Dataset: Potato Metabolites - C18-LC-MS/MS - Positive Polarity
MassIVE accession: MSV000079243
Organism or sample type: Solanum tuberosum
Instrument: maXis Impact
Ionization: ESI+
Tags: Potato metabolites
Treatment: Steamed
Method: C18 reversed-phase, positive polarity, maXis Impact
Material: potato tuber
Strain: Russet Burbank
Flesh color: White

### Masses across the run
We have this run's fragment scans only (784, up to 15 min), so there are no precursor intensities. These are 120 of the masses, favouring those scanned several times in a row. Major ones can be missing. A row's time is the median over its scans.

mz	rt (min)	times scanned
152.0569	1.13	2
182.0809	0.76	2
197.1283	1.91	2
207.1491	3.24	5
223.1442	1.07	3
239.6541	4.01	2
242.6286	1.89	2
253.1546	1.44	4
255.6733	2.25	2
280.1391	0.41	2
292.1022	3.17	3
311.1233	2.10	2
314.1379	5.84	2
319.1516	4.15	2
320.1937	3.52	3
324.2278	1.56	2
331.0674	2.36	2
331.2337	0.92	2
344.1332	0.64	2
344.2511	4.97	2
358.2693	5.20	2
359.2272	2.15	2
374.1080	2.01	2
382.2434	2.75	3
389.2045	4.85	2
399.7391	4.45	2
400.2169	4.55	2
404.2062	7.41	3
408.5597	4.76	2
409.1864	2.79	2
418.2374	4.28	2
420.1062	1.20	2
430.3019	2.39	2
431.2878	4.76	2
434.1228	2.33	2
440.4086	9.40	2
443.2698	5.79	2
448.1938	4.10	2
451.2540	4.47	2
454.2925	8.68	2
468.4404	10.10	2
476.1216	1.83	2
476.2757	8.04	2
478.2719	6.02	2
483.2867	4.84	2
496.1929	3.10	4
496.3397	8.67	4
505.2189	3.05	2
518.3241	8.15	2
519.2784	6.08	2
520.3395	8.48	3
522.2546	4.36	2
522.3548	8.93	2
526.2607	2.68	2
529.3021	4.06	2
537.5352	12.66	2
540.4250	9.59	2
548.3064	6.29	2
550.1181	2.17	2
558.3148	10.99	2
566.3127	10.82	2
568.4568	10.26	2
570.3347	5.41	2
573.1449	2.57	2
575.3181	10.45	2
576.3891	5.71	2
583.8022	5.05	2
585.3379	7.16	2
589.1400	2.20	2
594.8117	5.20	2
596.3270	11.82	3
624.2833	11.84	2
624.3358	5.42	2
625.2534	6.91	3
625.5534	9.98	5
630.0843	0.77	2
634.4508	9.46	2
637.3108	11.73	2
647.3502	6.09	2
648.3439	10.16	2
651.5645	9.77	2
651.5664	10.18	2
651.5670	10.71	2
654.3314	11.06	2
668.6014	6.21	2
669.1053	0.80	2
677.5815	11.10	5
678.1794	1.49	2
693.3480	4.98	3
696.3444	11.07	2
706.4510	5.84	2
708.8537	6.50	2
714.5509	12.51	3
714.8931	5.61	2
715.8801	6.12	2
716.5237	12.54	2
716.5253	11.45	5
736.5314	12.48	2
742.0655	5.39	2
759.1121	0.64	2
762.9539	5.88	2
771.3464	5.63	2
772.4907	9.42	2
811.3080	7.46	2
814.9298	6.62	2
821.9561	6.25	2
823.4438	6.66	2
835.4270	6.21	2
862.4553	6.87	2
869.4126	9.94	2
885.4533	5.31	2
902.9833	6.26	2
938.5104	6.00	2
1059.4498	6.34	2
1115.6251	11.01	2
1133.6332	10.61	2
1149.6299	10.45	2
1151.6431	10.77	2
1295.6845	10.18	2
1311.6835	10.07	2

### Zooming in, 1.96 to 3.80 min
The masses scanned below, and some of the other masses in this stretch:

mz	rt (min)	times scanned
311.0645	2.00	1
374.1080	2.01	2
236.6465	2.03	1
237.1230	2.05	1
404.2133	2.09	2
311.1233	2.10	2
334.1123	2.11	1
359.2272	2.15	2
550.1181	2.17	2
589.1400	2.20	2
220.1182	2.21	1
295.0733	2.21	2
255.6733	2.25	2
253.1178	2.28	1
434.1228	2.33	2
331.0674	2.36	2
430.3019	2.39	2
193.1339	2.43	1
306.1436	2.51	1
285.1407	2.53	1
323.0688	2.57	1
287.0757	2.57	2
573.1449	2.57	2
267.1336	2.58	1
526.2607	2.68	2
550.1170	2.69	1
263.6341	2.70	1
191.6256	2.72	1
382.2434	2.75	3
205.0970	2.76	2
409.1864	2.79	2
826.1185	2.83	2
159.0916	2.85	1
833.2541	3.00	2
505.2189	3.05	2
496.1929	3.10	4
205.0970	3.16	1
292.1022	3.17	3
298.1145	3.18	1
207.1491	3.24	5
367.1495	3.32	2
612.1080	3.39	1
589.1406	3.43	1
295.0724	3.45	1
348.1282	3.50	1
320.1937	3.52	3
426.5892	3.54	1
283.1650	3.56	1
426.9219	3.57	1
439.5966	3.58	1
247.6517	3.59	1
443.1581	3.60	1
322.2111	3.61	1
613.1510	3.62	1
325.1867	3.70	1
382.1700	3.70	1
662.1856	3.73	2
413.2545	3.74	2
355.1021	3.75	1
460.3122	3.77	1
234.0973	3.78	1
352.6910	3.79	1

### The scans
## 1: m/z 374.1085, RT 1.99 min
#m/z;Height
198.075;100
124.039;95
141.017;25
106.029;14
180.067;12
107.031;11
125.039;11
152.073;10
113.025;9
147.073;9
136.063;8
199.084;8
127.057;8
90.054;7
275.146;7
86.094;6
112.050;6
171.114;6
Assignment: Ion formula probably C15H20NO10+.
Peak formulas, by exact mass: 90.054 = C3H8NO2+; 106.029 = C6H4NO+; 124.039 = C6H6NO2+; 141.017 = C6H5O4+; 180.067 = C9H10NO3+ (loss of C6H10O7); 198.075 = C9H12NO4+ (loss of C6H8O6)

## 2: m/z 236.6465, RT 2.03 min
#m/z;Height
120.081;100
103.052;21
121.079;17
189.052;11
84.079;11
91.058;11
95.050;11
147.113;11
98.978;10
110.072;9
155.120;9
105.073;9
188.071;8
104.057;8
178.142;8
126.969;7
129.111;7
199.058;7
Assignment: Unassigned.

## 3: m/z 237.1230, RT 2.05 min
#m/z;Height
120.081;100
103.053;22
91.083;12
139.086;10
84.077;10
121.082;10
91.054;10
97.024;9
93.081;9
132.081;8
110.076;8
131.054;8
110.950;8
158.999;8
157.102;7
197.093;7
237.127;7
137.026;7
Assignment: C12H17N2O3+; most likely C12H16N2O3 as [M+H]+. No structure assigned. Likely class: Carboxylic acids and derivatives.
Peak formulas, by exact mass: 91.054 = C7H7+ (loss of C5H10N2O3); 103.053 = C8H7+ (loss of C4H10N2O3); 132.081 = C9H10N+ (loss of C3H7NO3); 139.086 = C7H11N2O+ (loss of C5H6O2); 197.093 = C9H13N2O3+ (loss of C3H4)

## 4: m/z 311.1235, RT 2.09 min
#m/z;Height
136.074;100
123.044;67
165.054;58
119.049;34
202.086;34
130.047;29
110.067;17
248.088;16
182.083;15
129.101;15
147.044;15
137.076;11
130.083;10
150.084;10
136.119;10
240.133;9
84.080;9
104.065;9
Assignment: Likely Glutamyltyrosine, NC(CCC(=O)NC(Cc1ccc(O)cc1)C(=O)O)C(=O)O (C14H18N2O6, [M+H]+). Likely class: Carboxylic acids and derivatives.
Ranked candidates for C14H18N2O6 [M+H]+: Glutamyltyrosine, NC(CCC(=O)NC(Cc1ccc(O)cc1)C(=O)O)C(=O)O, p=78%; none of these, p=22%
Peak formulas, by exact mass: 84.080 = C5H10N+; 119.049 = C8H7O+ (loss of C6H12N2O5); 123.044 = C7H7O2+ (loss of C7H12N2O4); 136.074 = C8H10NO+ tyrosine immonium; 147.044 = C9H7O2+ (loss of C5H12N2O4); 165.054 = C9H9O3+ from *C(Cc1ccc(O)cc1)C(=O)O; 202.086 = C12H12NO2+ (loss of C2H7NO4)

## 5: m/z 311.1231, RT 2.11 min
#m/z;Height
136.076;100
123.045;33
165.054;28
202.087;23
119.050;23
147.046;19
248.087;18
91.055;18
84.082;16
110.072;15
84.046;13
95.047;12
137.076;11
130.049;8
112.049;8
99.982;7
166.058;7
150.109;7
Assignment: Likely Glutamyltyrosine, NC(CCC(=O)NC(Cc1ccc(O)cc1)C(=O)O)C(=O)O (C14H18N2O6, [M+H]+). Likely class: Carboxylic acids and derivatives.
Ranked candidates for C14H18N2O6 [M+H]+: Glutamyltyrosine, NC(CCC(=O)NC(Cc1ccc(O)cc1)C(=O)O)C(=O)O, p=79%; none of these, p=21%
Peak formulas, by exact mass: 84.046 = C4H6NO+; 84.082 = C5H10N+; 91.055 = C7H7+ benzyl/tropylium; 119.050 = C8H7O+ (loss of C6H12N2O5); 123.045 = C7H7O2+ (loss of C7H12N2O4); 130.049 = C5H8NO3+ from *C(=O)CCC(N)C(=O)O; 136.076 = C8H10NO+ tyrosine immonium; 165.054 = C9H9O3+ from *C(Cc1ccc(O)cc1)C(=O)O; 202.087 = C12H12NO2+ (loss of C2H7NO4)

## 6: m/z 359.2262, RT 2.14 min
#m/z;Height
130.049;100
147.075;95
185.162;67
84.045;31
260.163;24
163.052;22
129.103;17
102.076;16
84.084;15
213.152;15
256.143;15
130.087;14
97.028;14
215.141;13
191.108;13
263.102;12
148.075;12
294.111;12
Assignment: C16H31N4O5+; most likely C16H30N4O5 as [M+H]+. No structure assigned. Likely class: Polypeptides. This scan alone may not settle the call.
Ranked candidates for C16H30N4O5 [M+H]+: Val-Leu-Gln, CC(C)CC(NC(=O)C(N)C(C)C)C(=O)NC(CCC(N)=O)C(=O)O, p=27%; Val-Ile-Gln, CCC(C)C(NC(=O)C(N)C(C)C)C(=O)NC(CCC(N)=O)C(=O)O, p=10%; none of these, p=63%
Peak formulas, by exact mass: 84.045 = C4H6NO+; 97.028 = C5H5O2+; 130.049 = C5H8NO3+; 130.087 = C6H12NO2+; 147.075 = C5H11N2O3+; 148.075 = C9H10NO+; 191.108 = C12H15O2+; 256.143 = C15H18N3O+

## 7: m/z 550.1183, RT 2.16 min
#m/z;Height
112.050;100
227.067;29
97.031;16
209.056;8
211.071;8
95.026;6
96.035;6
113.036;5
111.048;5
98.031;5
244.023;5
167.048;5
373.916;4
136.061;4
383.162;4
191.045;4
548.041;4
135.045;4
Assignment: Tentatively Nc1ccn(C2OC(COP(=O)(O)OC3C(O)C(CO)OC3n3ccc(=O)[nH]c3=O)C(O)C2O)c(=O)n1 or a related isomer (C18H24N5O13P, [M+H]+). Likely class: Pyrimidine nucleotides.
Peak formulas, by exact mass: 112.050 = C4H6N3O+; 113.036 = C2H10O3P+; 211.071 = C9H11N2O4+

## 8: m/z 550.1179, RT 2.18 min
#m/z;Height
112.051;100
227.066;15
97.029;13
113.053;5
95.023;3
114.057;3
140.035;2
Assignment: Tentatively Nc1ccn(C2OC(COP(=O)(O)OC3C(O)C(CO)OC3n3ccc(=O)[nH]c3=O)C(O)C2O)c(=O)n1 or a related isomer (C18H24N5O13P, [M+H]+). Likely class: Pyrimidine nucleotides.
Peak formulas, by exact mass: 97.029 = C5H5O2+; 112.051 = C4H6N3O+

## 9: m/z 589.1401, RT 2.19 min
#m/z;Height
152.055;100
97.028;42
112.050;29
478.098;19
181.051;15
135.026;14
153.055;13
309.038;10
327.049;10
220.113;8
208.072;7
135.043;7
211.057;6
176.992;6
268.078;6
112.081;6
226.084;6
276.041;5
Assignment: Tentatively Nc1ccn(C2OC(COP(=O)(O)OC3C(CO)OC(n4cnc5c(=O)[nH]c(N)nc54)C3O)C(O)C2O)c(=O)n1 or a related isomer (C19H25N8O12P, [M+H]+).
Ranked candidates for C19H25N8O12P [M+H]+: Nc1ccn(C2OC(COP(=O)(O)OC3C(CO)OC(n4cnc5c(=O)[nH]c(N)nc54)C3O)C(O)C2O)c(=O)n1, p=14%; N=c1ccn(C2OC(CO)C(O)C2OP(=O)(O)OCC2OC(n3cnc4c(O)nc(=N)[nH]c43)C(O)C2O)c(O)n1, p=12%; Nc1ccn(C2OC(CO)C(OP(=O)(O)OCC3OC(n4cnc5c(=O)[nH]c(N)nc54)C(O)C3O)C2O)c(=O)n1, p=6%; none of these, p=68%
Peak formulas, by exact mass: 97.028 = C5H5O2+; 112.050 = C4H6N3O+; 153.055 = C8H9O3+

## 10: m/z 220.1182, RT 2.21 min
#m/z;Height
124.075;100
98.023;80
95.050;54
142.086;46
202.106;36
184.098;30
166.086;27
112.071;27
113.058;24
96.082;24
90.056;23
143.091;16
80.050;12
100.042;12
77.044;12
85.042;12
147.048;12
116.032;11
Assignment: Likely pantothenic acid, CC(C)(CO)C(O)C(=O)NCCC(=O)O (C9H17NO5, [M+H]+). Likely class: Organooxygen compounds.
Ranked candidates for C9H17NO5 [M+H]+: pantothenic acid, CC(C)(CO)C(O)C(=O)NCCC(=O)O, p=89%; none of these, p=11%
Peak formulas, by exact mass: 80.050 = C5H6N+; 90.056 = C3H8NO2+ (loss of C6H10O3); 95.050 = C6H7O+; 96.082 = C6H10N+ (loss of C3H8O5); 98.023 = C4H4NO2+; 124.075 = C7H10NO+; 142.086 = C7H12NO2+ (loss of C2H6O3); 166.086 = C9H12NO2+ (loss of 3 H2O); 184.098 = C9H14NO3+ (loss of 2 H2O); 202.106 = C9H16NO4+ (loss of H2O)

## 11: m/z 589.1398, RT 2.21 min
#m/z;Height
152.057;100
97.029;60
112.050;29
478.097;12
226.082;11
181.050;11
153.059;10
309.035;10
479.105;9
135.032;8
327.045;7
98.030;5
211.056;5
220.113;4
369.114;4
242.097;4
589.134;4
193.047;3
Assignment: Tentatively Nc1ccn(C2OC(COP(=O)(O)OC3C(CO)OC(n4cnc5c(=O)[nH]c(N)nc54)C3O)C(O)C2O)c(=O)n1 or a related isomer (C19H25N8O12P, [M+H]+).
Ranked candidates for C19H25N8O12P [M+H]+: Nc1ccn(C2OC(COP(=O)(O)OC3C(CO)OC(n4cnc5c(=O)[nH]c(N)nc54)C3O)C(O)C2O)c(=O)n1, p=14%; N=c1ccn(C2OC(CO)C(O)C2OP(=O)(O)OCC2OC(n3cnc4c(O)nc(=N)[nH]c43)C(O)C2O)c(O)n1, p=12%; Nc1ccn(C2OC(CO)C(OP(=O)(O)OCC3OC(n4cnc5c(=O)[nH]c(N)nc54)C(O)C3O)C2O)c(=O)n1, p=6%; none of these, p=68%
Peak formulas, by exact mass: 97.029 = C5H5O2+; 112.050 = C4H6N3O+; 589.134 = C19H26N8O12P+ precursor

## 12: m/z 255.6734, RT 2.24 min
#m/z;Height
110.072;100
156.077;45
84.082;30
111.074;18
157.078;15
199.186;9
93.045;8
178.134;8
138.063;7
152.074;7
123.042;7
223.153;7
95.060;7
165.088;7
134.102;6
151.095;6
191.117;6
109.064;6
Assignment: Unassigned.

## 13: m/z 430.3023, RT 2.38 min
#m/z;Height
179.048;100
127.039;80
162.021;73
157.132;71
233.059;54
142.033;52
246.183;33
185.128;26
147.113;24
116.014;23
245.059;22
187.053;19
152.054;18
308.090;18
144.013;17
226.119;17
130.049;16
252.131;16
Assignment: Unknown.

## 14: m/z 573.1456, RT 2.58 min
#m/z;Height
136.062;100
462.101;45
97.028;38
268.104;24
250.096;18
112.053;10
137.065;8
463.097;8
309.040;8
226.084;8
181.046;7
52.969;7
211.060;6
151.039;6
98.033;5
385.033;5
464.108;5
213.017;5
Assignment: C19H26N8O11P+; most likely C19H25N8O11P as [M+H]+. No structure assigned. Likely class: Pyrimidine nucleotides.
Ranked candidates for C19H25N8O11P [M+H]+: Nc1ccn(C2OC(COP(=O)(O)OC3C(CO)OC(n4cnc5c(N)ncnc54)C3O)C(O)C2O)c(=O)n1, p=17%; Nc1ccn(C2OC(COP(=O)(O)OC3C(O)C(CO)OC3n3cnc4c(N)ncnc43)C(O)C2O)c(=O)n1, p=15%; Nc1ccn(C2OC(CO)C(O)C2OP(=O)(O)OCC2OC(n3cnc4c(N)ncnc43)C(O)C2O)c(=O)n1, p=13%; CpA, Nc1ccn(C2OC(CO)C(OP(=O)(O)OCC3OC(n4cnc5c(N)ncnc54)C(O)C3O)C2O)c(=O)n1, p=5%; none of these, p=50%
Peak formulas, by exact mass: 97.028 = C5H5O2+

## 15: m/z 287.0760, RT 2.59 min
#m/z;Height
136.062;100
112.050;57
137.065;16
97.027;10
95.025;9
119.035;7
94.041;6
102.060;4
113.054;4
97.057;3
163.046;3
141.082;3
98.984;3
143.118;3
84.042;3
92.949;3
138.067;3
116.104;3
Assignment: Ion formula probably C11H12N4NaO4+. This ion alone may not settle the call.

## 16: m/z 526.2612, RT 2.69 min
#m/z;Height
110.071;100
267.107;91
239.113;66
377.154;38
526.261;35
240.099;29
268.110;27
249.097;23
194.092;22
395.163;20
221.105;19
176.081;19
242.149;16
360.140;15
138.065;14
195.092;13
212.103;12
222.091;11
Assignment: C22H36N7O8+; most likely C22H35N7O8 as [M+H]+. No structure assigned. Likely class: Polypeptides.
Ranked candidates for C22H35N7O8 [M+H]+: CC(C)CC(NC(=O)C(CCC(N)=O)NC(=O)C(CCC(=O)O)NC(=O)C(N)Cc1cnc[nH]1)C(=O)O (in silico), p=9%; CCC(C)C(NC(=O)C(CCC(N)=O)NC(=O)C(CCC(=O)O)NC(=O)C(N)Cc1cnc[nH]1)C(=O)O (in silico), p=5%; none of these, p=86%
Peak formulas, by exact mass: 110.071 = C5H8N3+; 194.092 = C9H12N3O2+; 195.092 = C13H11N2+; 212.103 = C9H14N3O3+; 222.091 = C15H12NO+; 242.149 = C11H20N3O3+; 360.140 = C14H22N3O8+ (loss of C8H14N4); 526.261 = C22H36N7O8+ precursor

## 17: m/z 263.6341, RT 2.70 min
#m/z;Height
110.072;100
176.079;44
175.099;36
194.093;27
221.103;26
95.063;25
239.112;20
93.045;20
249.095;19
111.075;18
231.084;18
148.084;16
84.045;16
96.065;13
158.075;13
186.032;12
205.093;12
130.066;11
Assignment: Unknown.

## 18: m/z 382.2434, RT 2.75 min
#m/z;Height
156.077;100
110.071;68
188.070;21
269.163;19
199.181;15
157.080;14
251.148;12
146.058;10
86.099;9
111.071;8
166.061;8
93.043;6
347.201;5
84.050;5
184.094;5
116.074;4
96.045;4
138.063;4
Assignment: Tentatively CCC(C)C(NC(=O)C(N)CC(C)C)C(=O)NC(Cc1cnc[nH]1)C(=O)O or a related isomer (C18H31N5O4, [M+H]+). Likely class: Polypeptides. This scan alone may not settle the call.
Peak formulas, by exact mass: 96.045 = C5H6NO+; 110.071 = C5H8N3+; 156.077 = C6H10N3O2+; 166.061 = C7H8N3O2+; 188.070 = C11H10NO2+; 199.181 = C11H23N2O+ (loss of C7H9N3O3)

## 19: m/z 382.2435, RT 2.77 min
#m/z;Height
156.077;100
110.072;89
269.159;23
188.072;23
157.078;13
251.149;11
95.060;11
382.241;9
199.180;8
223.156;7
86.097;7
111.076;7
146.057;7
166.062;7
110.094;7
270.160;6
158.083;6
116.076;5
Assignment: C18H32N5O4+; most likely C18H31N5O4 as [M+H]+. No structure assigned. This scan alone may not settle the call.
Peak formulas, by exact mass: 86.097 = C5H12N+; 95.060 = C5H7N2+; 110.072 = C5H8N3+; 146.057 = C4H8N3O3+; 156.077 = C6H10N3O2+; 166.062 = C7H8N3O2+; 188.072 = C11H10NO2+; 199.180 = C11H23N2O+ (loss of C7H9N3O3); 223.156 = C11H19N4O+ (loss of C7H13NO3); 251.149 = C12H19N4O2+ (loss of C6H13NO2); 269.159 = C12H21N4O3+ (loss of C6H11NO); 382.241 = C18H32N5O4+ precursor

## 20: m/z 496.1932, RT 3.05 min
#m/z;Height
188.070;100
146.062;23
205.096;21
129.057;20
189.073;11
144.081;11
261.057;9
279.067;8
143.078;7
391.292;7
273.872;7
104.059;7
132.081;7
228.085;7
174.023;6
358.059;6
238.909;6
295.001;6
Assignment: C22H30N3O10+; most likely C22H29N3O10 as [M+H]+. No structure assigned. Likely class: Carboxylic acids and derivatives. This scan alone may not settle the call.
Peak formulas, by exact mass: 132.081 = C9H10N+; 144.081 = C10H10N+; 174.023 = C2H8NO8+; 188.070 = C11H10NO2+; 205.096 = C11H13N2O2+; 228.085 = C10H14NO5+

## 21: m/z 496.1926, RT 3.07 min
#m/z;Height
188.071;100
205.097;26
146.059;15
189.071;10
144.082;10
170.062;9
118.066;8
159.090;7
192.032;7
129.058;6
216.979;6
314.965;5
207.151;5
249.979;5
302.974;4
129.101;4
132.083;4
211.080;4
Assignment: C22H30N3O10+; most likely C22H29N3O10 as [M+H]+. No structure assigned. Likely class: Carboxylic acids and derivatives.
Peak formulas, by exact mass: 118.066 = C8H8N+; 144.082 = C10H10N+; 146.059 = C9H8NO+; 188.071 = C11H10NO2+; 205.097 = C11H13N2O2+

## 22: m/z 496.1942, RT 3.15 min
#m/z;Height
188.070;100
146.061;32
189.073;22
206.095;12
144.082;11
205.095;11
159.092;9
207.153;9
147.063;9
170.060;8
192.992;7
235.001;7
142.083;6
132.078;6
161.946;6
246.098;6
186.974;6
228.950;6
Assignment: C22H30N3O10+; most likely C22H29N3O10 as [M+H]+. No structure assigned. Likely class: Carboxylic acids and derivatives.
Peak formulas, by exact mass: 146.061 = C9H8NO+; 159.092 = C10H11N2+; 170.060 = C11H8NO+; 188.070 = C11H10NO2+; 206.095 = C15H12N+; 246.098 = C10H16NO6+

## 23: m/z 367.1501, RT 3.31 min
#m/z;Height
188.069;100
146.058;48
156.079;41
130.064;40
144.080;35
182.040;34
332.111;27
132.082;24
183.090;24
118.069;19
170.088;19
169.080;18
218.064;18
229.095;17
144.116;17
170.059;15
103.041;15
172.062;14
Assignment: Tentatively 1-beta-D-Glucopyranosyl-L-tryptophan, NC(Cc1cn(C2OC(CO)C(O)C(O)C2O)c2ccccc12)C(=O)O or a related isomer (C17H22N2O7, [M+H]+).
Ranked candidates for C17H22N2O7 [M+H]+: 1-beta-D-Glucopyranosyl-L-tryptophan, NC(Cc1cn(C2OC(CO)C(O)C(O)C2O)c2ccccc12)C(=O)O, p=45%; none of these, p=55%
Peak formulas, by exact mass: 130.064 = C9H8N+; 144.080 = C10H10N+; 156.079 = C11H10N+; 169.080 = C4H13N2O5+ (loss of C13H10O2); 170.059 = C11H8NO+ (loss of C6H15NO6); 183.090 = C12H11N2+ (loss of C5H12O7); 188.069 = C11H10NO2+ (loss of C6H13NO5); 218.064 = C8H12NO6+ (loss of C9H11NO); 229.095 = C13H13N2O2+ (loss of C4H10O5); 332.111 = C17H18NO6+ (loss of H2O + NH3)

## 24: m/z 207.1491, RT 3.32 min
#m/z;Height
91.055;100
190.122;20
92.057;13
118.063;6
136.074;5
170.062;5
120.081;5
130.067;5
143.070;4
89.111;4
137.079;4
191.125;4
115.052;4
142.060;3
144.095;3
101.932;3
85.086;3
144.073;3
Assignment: C12H19N2O+; most likely C12H18N2O as [M+H]+. No structure assigned. This scan alone may not settle the call.
Peak formulas, by exact mass: 91.055 = C7H7+ (loss of C5H12N2O); 136.074 = C8H10NO+ (loss of C4H9N); 190.122 = C12H16NO+ (loss of NH3)

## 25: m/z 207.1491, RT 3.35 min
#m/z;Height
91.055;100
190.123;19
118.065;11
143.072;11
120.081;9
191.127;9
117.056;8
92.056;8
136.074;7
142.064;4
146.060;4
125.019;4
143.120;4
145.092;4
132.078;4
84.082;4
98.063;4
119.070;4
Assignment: C12H19N2O+; most likely C12H18N2O as [M+H]+. No structure assigned. This scan alone may not settle the call.
Peak formulas, by exact mass: 91.055 = C7H7+ (loss of C5H12N2O); 118.065 = C8H8N+ (loss of C4H11NO); 190.123 = C12H16NO+ (loss of NH3)

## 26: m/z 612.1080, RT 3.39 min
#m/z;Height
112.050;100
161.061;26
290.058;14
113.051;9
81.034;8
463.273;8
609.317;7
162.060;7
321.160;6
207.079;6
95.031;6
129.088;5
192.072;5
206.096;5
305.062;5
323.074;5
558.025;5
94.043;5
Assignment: Ion formula probably C19H28N5O14P2+.
Ranked candidates for C19H27N5O14P2 [M+H]+: Cc1cn(C2CC(O)C(COP(=O)(O)OC3CC(n4ccc(N)nc4=O)OC3COP(=O)(O)O)O2)c(=O)[nH]c1=O, p=10%; Cc1cn(C2CC(O)C(COP(=O)(O)OP(=O)(O)OCC3OC(n4ccc(N)nc4=O)CC3O)O2)c(=O)[nH]c1=O, p=4%; Cc1cn(C2CC(OP(=O)(O)OCC3OC(n4ccc(N)nc4=O)CC3OP(=O)(O)O)C(CO)O2)c(=O)[nH]c1=O, p=3%; none of these, p=83%
Peak formulas, by exact mass: 81.034 = C5H5O+; 112.050 = C4H6N3O+

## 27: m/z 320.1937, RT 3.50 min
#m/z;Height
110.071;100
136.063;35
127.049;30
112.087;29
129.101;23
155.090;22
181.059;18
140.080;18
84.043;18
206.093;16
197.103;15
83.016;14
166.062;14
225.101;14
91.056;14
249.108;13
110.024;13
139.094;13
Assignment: Fragments with one fitting formula: 110.024 C5H4NO2+.

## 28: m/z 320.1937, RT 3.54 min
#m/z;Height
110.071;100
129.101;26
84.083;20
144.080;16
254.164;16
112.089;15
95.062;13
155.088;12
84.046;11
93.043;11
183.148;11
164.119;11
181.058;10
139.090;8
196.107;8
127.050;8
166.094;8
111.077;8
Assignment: Fragments with one fitting formula: 84.046 C4H6NO+.

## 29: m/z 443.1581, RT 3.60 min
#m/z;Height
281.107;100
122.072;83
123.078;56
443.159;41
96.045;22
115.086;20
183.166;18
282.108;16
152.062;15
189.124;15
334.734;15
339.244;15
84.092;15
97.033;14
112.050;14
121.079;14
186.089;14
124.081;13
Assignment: Precursor loses C6H10O5 to 281.107. Fragments with one fitting formula: 115.086 C5H11N2O+.

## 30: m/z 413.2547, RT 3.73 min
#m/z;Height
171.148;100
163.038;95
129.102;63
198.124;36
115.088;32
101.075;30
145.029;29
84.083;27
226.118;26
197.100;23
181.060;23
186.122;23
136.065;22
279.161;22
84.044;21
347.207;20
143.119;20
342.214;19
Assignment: Fragments with one fitting formula: 143.119 C7H15N2O+, 115.088 C5H11N2O+.

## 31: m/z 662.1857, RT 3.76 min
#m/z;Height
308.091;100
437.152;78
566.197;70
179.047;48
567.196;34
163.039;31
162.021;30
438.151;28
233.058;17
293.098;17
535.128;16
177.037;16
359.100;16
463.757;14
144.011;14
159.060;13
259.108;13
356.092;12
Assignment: C26H36N3O15S+; most likely C26H35N3O15S as [M+H]+. No structure assigned. Likely class: Carboxylic acids and derivatives. This scan alone may not settle the call.
Peak formulas, by exact mass: 144.011 = C5H6NO2S+; 159.060 = C6H11N2OS+; 162.021 = C5H8NO3S+; 163.039 = C9H7O3+; 177.037 = C10H9OS+; 179.047 = C5H11N2O3S+; 259.108 = C14H15N2O3+; 535.128 = C25H27O11S+

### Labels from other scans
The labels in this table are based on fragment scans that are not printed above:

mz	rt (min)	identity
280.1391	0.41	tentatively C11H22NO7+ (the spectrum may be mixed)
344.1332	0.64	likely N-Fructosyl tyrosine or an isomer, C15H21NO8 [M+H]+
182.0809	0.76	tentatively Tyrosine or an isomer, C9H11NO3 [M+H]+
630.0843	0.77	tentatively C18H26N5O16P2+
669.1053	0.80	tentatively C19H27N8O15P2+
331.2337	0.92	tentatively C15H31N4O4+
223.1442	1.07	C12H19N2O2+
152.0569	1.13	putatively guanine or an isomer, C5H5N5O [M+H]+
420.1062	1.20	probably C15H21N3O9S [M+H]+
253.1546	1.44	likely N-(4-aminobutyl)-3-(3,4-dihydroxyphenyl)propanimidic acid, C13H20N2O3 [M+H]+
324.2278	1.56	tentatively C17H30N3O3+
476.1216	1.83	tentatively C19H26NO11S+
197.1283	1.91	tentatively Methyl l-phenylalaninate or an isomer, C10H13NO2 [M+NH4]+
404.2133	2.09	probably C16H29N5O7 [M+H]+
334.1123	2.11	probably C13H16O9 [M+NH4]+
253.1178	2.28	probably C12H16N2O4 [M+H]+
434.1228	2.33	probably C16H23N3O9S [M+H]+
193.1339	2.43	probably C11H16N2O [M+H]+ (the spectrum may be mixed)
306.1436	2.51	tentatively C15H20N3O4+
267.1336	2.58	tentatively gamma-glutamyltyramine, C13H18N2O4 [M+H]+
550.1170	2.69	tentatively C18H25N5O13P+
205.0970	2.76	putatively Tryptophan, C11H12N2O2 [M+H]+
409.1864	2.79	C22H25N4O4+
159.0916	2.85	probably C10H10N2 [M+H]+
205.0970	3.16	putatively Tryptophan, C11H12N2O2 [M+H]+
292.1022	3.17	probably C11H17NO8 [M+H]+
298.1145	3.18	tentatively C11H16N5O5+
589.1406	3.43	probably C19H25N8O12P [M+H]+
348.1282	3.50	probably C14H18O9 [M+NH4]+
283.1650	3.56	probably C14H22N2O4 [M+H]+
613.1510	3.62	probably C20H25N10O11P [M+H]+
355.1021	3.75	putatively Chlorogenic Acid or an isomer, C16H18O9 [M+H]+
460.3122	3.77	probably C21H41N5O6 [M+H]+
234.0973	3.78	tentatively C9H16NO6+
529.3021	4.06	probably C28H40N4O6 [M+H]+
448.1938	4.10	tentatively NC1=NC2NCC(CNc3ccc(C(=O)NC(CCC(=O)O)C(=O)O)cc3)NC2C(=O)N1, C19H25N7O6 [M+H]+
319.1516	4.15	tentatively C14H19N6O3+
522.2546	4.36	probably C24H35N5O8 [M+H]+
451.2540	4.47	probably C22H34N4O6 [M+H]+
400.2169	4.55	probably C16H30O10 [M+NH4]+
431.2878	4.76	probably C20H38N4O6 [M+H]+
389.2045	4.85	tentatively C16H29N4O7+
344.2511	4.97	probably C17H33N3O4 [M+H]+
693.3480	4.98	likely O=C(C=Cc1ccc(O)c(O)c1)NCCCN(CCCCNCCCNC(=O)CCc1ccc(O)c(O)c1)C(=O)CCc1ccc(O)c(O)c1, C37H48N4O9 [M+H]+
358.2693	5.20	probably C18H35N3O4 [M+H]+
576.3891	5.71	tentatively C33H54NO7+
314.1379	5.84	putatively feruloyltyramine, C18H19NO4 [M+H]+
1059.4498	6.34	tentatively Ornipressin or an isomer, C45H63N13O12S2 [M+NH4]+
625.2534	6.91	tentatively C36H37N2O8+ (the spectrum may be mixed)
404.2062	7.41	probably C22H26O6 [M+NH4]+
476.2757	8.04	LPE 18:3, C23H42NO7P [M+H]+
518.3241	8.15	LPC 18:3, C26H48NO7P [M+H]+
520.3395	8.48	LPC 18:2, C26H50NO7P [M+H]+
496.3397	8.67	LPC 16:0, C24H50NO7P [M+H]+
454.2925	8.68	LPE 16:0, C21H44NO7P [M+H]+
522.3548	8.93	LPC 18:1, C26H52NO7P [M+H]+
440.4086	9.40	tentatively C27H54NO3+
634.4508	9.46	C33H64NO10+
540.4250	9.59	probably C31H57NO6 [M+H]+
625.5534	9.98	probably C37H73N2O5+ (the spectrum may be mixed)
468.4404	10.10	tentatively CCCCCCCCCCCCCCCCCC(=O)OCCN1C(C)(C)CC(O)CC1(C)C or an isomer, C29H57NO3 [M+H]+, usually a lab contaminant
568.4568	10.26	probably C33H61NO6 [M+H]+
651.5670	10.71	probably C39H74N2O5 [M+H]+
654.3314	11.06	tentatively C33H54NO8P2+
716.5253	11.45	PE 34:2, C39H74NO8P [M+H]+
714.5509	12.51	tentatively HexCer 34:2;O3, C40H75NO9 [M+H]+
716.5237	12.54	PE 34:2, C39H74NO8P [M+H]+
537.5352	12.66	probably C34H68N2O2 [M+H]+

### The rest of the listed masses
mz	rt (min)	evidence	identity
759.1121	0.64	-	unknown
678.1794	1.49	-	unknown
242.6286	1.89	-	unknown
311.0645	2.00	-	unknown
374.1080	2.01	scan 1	tentatively C15H20NO10+
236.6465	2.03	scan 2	unknown
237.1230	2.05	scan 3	probably C12H16N2O3 [M+H]+
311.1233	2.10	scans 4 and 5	likely Glutamyltyrosine, C14H18N2O6 [M+H]+
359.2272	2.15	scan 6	probably C16H30N4O5 [M+H]+
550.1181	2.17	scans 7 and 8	tentatively Nc1ccn(C2OC(COP(=O)(O)OC3C(O)C(CO)OC3n3ccc(=O)[nH]c3=O)C(O)C2O)c(=O)n1 or an isomer, C18H24N5O13P [M+H]+
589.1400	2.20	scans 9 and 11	tentatively Nc1ccn(C2OC(COP(=O)(O)OC3C(CO)OC(n4cnc5c(=O)[nH]c(N)nc54)C3O)C(O)C2O)c(=O)n1 or an isomer, C19H25N8O12P [M+H]+
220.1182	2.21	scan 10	likely pantothenic acid, C9H17NO5 [M+H]+
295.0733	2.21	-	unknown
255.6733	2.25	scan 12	unknown
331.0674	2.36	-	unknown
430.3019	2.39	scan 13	unknown
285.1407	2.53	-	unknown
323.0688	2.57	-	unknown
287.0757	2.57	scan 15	tentatively C11H12N4NaO4+
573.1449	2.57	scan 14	probably C19H25N8O11P [M+H]+
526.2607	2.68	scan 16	probably C22H35N7O8 [M+H]+
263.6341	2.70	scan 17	unknown
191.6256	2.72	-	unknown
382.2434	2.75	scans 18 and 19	tentatively CCC(C)C(NC(=O)C(N)CC(C)C)C(=O)NC(Cc1cnc[nH]1)C(=O)O or an isomer, C18H31N5O4 [M+H]+
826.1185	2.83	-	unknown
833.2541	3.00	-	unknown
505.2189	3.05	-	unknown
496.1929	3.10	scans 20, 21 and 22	probably C22H29N3O10 [M+H]+
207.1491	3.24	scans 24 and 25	probably C12H18N2O [M+H]+
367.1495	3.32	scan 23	tentatively 1-beta-D-Glucopyranosyl-L-tryptophan or an isomer, C17H22N2O7 [M+H]+
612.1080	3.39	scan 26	tentatively C19H28N5O14P2+
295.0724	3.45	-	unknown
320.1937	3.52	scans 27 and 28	unknown
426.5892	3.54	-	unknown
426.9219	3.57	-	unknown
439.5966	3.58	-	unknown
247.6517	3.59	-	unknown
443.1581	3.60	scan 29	unknown
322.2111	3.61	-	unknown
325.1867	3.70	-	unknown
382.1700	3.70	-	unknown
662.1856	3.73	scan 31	probably C26H35N3O15S [M+H]+
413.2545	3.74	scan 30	unknown
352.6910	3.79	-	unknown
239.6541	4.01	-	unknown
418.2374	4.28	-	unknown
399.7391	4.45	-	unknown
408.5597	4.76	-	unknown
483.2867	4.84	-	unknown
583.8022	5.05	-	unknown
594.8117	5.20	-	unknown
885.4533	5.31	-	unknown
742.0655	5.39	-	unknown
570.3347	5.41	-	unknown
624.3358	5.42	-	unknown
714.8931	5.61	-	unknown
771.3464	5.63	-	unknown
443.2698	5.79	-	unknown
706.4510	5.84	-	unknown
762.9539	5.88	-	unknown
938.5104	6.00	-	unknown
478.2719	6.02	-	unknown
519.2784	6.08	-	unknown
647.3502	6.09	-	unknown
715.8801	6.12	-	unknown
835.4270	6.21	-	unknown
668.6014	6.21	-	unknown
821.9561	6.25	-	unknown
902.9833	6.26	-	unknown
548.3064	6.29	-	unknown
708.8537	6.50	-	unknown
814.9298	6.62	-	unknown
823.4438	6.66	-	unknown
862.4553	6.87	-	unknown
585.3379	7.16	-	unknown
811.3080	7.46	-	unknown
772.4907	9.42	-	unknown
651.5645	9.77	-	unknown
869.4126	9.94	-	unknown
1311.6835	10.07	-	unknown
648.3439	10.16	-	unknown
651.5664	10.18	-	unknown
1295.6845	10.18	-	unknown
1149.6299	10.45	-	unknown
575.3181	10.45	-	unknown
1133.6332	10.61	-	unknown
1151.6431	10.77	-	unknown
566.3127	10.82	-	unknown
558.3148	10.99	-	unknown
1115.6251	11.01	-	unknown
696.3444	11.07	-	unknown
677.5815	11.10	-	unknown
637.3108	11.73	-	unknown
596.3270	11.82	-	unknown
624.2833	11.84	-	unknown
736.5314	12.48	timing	probably [M+Na]+ of the molecule that gives 714.5509 (tentatively HexCer 34:2;O3)

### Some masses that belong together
- At 12.51 min, 2 masses probably come from one molecule, tentatively HexCer 34:2;O3 (C40H75NO9): 714.5509 [M+H]+ and 736.5314 [M+Na]+.